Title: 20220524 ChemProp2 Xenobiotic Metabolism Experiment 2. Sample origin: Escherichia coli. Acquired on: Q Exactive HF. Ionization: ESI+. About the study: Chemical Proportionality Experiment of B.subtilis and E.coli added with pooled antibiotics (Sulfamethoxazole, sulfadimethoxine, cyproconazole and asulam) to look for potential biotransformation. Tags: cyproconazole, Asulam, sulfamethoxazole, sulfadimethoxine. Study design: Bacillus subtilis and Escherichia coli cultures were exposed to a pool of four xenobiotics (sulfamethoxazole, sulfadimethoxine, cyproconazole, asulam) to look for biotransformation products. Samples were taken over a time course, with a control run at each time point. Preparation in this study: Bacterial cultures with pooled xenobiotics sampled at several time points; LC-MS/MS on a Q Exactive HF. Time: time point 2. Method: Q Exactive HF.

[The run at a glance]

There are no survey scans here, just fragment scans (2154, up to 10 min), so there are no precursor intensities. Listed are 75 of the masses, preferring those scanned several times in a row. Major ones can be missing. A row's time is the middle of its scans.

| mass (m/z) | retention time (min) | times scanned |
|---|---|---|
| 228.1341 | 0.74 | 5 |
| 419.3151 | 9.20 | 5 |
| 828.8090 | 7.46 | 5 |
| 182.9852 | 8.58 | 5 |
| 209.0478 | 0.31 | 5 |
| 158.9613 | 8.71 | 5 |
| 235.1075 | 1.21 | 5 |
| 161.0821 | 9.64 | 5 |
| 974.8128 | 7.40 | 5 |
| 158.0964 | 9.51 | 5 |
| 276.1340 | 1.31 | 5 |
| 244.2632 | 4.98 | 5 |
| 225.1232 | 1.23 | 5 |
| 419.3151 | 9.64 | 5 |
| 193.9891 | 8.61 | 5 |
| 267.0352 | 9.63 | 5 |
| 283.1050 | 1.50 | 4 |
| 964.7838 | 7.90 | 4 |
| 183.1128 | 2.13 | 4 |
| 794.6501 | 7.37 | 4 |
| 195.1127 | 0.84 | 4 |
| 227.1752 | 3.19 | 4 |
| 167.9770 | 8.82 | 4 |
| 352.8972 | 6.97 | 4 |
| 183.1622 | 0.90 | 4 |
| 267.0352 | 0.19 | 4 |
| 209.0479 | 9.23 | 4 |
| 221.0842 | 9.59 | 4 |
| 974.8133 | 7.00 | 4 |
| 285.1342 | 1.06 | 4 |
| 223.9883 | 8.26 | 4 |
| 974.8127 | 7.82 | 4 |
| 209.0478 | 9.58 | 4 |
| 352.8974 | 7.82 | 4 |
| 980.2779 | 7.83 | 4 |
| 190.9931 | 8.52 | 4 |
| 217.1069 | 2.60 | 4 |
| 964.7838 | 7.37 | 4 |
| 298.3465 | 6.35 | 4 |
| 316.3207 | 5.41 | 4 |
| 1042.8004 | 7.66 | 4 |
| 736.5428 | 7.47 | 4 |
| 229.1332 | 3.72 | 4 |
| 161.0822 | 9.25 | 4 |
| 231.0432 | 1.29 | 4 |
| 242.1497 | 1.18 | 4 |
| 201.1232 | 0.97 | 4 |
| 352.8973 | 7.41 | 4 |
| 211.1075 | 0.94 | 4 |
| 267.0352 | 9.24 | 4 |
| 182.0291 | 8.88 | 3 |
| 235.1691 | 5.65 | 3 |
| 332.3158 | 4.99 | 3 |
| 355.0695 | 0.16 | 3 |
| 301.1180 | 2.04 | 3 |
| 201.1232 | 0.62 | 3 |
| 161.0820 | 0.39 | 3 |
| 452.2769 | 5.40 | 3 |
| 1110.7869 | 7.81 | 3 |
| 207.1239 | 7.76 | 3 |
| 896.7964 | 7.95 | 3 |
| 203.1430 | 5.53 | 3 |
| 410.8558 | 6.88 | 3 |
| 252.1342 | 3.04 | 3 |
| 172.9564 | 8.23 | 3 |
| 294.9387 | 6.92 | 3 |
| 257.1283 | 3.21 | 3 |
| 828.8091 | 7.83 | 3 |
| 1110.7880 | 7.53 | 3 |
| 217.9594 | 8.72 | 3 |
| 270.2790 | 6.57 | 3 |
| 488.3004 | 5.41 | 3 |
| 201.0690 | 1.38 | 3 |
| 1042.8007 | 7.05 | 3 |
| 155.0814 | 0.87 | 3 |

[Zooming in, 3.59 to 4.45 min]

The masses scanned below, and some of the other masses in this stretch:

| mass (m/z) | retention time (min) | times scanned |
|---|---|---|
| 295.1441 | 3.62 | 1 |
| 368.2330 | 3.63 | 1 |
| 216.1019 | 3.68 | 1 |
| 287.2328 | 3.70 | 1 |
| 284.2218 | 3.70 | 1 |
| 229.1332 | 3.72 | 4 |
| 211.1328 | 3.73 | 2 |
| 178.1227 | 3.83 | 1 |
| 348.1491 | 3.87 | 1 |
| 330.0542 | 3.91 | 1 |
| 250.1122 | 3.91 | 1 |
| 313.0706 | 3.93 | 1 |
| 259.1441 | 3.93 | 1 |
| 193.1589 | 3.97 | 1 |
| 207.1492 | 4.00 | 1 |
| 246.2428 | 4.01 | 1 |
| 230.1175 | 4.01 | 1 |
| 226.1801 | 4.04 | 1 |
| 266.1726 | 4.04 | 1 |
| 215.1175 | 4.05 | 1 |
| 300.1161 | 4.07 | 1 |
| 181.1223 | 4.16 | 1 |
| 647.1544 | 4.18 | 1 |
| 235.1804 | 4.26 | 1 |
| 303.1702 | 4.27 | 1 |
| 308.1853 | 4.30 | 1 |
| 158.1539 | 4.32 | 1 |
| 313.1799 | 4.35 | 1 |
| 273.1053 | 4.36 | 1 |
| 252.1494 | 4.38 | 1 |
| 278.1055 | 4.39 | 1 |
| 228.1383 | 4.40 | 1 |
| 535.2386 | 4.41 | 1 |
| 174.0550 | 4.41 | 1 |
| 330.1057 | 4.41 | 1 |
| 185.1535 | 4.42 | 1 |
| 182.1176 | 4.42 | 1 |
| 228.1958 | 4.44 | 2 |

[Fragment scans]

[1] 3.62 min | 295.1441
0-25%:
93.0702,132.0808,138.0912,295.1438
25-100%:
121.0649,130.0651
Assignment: Composition C18H19N2O2+; not identified further. Class: Indoles and derivatives.
Fragment ions:
121.0649 = C8H9O+
130.0651 = C9H8N+
138.0912 = C8H12NO+
295.1438 = C18H19N2O2+ precursor

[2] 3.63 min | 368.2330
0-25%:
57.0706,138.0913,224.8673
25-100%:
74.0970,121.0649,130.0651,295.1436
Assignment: Best formula C22H29N3O2 as [M+H]+; not identified further.
Fragment ions:
57.0706 = C4H9+
74.0970 = C4H12N+
121.0649 = C8H9O+
130.0651 = C9H8N+
138.0913 = C8H12NO+
295.1436 = C18H19N2O2+ (C4H11N lost)

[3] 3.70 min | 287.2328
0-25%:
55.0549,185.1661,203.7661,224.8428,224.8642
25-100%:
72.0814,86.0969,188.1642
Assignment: C15H31N2O3+; most likely C15H30N2O3 as [M+H]+. No structure assigned. Class: Carboxylic acids and derivatives.
Fragment ions:
55.0549 = C4H7+
72.0814 = C4H10N+
86.0969 = C5H12N+
188.1642 = C10H22NO2+ (C5H9NO lost)

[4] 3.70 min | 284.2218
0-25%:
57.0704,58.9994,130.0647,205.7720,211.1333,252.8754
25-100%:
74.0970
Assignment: Composition C16H30NO3+; not identified further.
Fragment ions:
57.0704 = C4H9+
74.0970 = C4H12N+
130.0647 = C9H8N+
211.1333 = C12H19O3+ (C4H11N lost)

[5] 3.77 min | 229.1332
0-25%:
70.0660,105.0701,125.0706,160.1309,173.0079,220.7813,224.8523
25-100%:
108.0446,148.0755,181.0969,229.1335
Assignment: C14H17N2O+; most likely C14H16N2O as [M+H]+. No structure assigned.
Fragment ions:
70.0660 = C4H8N+
105.0701 = C8H9+
108.0446 = C6H6NO+
125.0706 = C6H9N2O+
148.0755 = C9H10NO+ (C5H7N lost)
229.1335 = C14H17N2O+ precursor
Structure candidates for C14H16N2O [M+H]+, most likely first:
0.10 1-methyl-N-(2-phenylethyl)pyrrole-2-carboxamide, Cn1cccc1C(=O)NCCc1ccccc1
0.90 not listed

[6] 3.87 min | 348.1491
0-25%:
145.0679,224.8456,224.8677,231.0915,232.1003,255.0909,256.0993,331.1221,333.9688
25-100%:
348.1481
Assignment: C24H18N3+; most likely C24H17N3 as [M+H]+. No structure assigned. Class: Indoles and derivatives.
Fragment ions:
231.0915 = C16H11N2+
232.1003 = C16H12N2+•
255.0909 = C18H11N2+ (C6H7N lost)
256.0993 = C18H12N2+•
348.1481 = C24H18N3+ precursor
Structure candidates for C24H17N3 [M+H]+, most likely first:
0.10 2,3-bis(1H-indol-2-yl)-1H-indole, c1ccc2[nH]c(-c3[nH]c4ccccc4c3-c3cc4ccccc4[nH]3)cc2c1
0.10 2,3-bis(1H-indol-3-yl)-1H-indole, c1ccc2c(-c3[nH]c4ccccc4c3-c3c[nH]c4ccccc34)c[nH]c2c1
0.09 2,6-bis(1H-indol-2-yl)-1H-indole, c1ccc2[nH]c(-c3ccc4cc(-c5cc6ccccc6[nH]5)[nH]c4c3)cc2c1
0.05 2-(5,12-dihydroindolo[3,2-c]carbazol-6-yl)aniline, Nc1ccccc1-c1cc2c3ccccc3[nH]c2c2c1[nH]c1ccccc12
0.04 3,5-bis(1H-indol-2-yl)-1H-indole, c1ccc2[nH]c(-c3ccc4[nH]cc(-c5cc6ccccc6[nH]5)c4c3)cc2c1
0.62 not listed

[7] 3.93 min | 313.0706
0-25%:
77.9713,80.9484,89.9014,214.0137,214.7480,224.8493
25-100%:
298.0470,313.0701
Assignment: C17H13O6+; most likely C17H12O6 as [M+H]+. No structure assigned.
Fragment ions:
298.0470 = C16H10O6+•
313.0701 = C17H13O6+ precursor
Structure candidates for C17H14O7 [M+H-H2O]+, most likely first:
0.18 malvidin, COc1cc(-c2[o+]c3cc(O)cc(O)c3cc2O)cc(OC)c1[O-]
0.82 not listed

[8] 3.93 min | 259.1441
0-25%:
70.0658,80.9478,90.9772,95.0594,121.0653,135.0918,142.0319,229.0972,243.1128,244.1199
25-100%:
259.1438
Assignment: Composition C15H19N2O2+; not identified further.
Fragment ions:
70.0658 = C4H8N+
121.0653 = C8H9O+
135.0918 = C8H11N2+
229.0972 = C13H13N2O2+ (C2H6 lost)
243.1128 = C14H15N2O2+ (CH4 lost)
244.1199 = C14H16N2O2+•
259.1438 = C15H19N2O2+ precursor

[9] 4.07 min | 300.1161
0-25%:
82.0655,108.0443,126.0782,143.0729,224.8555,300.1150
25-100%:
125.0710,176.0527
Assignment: Ion formula probably C16H18N3OS+.
Fragment ions:
82.0655 = C5H8N+
108.0443 = C6H6NO+
125.0710 = C6H9N2O+
176.0527 = C10H10NS+
300.1150 = C16H18N3OS+ precursor

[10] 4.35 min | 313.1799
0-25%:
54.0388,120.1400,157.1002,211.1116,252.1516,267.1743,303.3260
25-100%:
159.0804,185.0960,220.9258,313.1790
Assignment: Composition C20H25O3+; not identified further.
Fragment ions:
159.0804 = C11H11O+
185.0960 = C13H13O+
211.1116 = C15H15O+
267.1743 = C19H23O+ (CH2O2 lost)
313.1790 = C20H25O3+ precursor

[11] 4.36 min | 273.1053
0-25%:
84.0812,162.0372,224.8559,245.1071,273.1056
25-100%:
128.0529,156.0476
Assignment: Composition C15H17N2OS+; not identified further.
Fragment ions:
84.0812 = C5H10N+
128.0529 = C6H10NS+
156.0476 = C7H10NOS+
273.1056 = C15H17N2OS+ precursor

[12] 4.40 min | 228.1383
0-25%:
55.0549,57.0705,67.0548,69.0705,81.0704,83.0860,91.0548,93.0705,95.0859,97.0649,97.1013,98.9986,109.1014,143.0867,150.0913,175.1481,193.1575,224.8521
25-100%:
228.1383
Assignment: Composition C15H18NO+; not identified further.
Fragment ions:
55.0549 = C4H7+
57.0705 = C4H9+
67.0548 = C5H7+
69.0705 = C5H9+
81.0704 = C6H9+
83.0860 = C6H11+
91.0548 = C7H7+
93.0705 = C7H9+
95.0859 = C7H11+
97.0649 = C6H9O+
97.1013 = C7H13+
109.1014 = C8H13+
150.0913 = C9H12NO+ (C6H6 lost)
228.1383 = C15H18NO+ precursor

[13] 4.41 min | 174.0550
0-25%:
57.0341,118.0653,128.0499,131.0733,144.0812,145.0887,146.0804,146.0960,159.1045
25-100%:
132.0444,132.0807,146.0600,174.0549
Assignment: Composition C10H8NO2+; not identified further.
Fragment ions:
118.0653 = C8H8N+ (C2O2 lost)
128.0499 = C9H6N+ (CH2O2 lost)
132.0444 = C8H6NO+ (C2H2O lost)
146.0600 = C9H8NO+ (CO lost)
174.0549 = C10H8NO2+ precursor

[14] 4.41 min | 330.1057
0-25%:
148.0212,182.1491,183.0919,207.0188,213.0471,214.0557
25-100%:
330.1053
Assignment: C20H16N3S+; most likely C20H15N3S as [M+H]+. No structure assigned.
Fragment ions:
148.0212 = C8H6NS+
183.0919 = C12H11N2+
214.0557 = C12H10N2S+•
330.1053 = C20H16N3S+ precursor

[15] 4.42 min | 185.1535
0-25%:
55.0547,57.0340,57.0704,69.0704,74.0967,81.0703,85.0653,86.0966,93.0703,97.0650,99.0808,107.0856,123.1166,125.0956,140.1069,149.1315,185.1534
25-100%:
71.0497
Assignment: Tentatively the lipid FA 11:1 (C11H20O2, [M+H]+).
Fragment ions:
69.0704 = C5H9+
71.0497 = C4H7O+
85.0653 = C5H9O+
99.0808 = C6H11O+ (C5H10O lost)
185.1534 = C11H21O2+ precursor

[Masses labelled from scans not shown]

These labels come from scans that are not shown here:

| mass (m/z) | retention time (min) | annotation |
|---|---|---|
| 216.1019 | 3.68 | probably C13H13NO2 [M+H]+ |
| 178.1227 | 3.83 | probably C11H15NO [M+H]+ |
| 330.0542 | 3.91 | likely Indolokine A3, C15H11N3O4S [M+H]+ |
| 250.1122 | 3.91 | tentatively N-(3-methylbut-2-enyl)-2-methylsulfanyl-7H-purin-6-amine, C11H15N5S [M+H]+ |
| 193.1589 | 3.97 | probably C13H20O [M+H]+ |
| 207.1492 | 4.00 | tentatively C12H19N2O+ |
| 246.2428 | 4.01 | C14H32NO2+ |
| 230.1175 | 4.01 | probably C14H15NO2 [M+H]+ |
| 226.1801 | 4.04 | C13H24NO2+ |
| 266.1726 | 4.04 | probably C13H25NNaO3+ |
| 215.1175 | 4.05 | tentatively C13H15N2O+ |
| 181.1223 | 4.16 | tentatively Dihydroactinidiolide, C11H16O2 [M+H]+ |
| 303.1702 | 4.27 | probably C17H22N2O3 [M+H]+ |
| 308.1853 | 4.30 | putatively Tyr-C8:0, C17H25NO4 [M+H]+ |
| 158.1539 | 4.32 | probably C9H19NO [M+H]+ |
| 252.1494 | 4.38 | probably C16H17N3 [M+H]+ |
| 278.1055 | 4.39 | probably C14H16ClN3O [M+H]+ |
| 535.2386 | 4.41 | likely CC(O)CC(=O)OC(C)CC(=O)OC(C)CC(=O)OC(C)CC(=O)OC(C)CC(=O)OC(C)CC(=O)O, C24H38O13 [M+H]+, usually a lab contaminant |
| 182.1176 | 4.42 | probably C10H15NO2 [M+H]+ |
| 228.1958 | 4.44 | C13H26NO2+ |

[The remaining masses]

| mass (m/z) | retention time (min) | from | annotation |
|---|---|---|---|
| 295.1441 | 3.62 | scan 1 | C18H19N2O2+ |
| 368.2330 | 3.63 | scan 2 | probably C22H29N3O2 [M+H]+ |
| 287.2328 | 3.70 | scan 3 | probably C15H30N2O3 [M+H]+ |
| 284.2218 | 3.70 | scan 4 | C16H30NO3+ |
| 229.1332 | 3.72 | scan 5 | probably C14H16N2O [M+H]+ |
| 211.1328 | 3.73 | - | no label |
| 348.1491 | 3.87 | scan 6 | probably C24H17N3 [M+H]+ |
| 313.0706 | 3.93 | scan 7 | probably C17H12O6 [M+H]+ |
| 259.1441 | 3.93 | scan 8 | C15H19N2O2+ |
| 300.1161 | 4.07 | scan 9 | tentatively C16H18N3OS+ |
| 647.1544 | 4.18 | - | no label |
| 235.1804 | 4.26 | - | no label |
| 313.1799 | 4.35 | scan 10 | C20H25O3+ |
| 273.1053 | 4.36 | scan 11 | C15H17N2OS+ |
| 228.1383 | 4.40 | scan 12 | C15H18NO+ |
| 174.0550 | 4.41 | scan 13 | C10H8NO2+ |
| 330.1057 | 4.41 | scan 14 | probably C20H15N3S [M+H]+ |
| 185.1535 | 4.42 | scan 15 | tentatively FA 11:1, C11H20O2 [M+H]+ |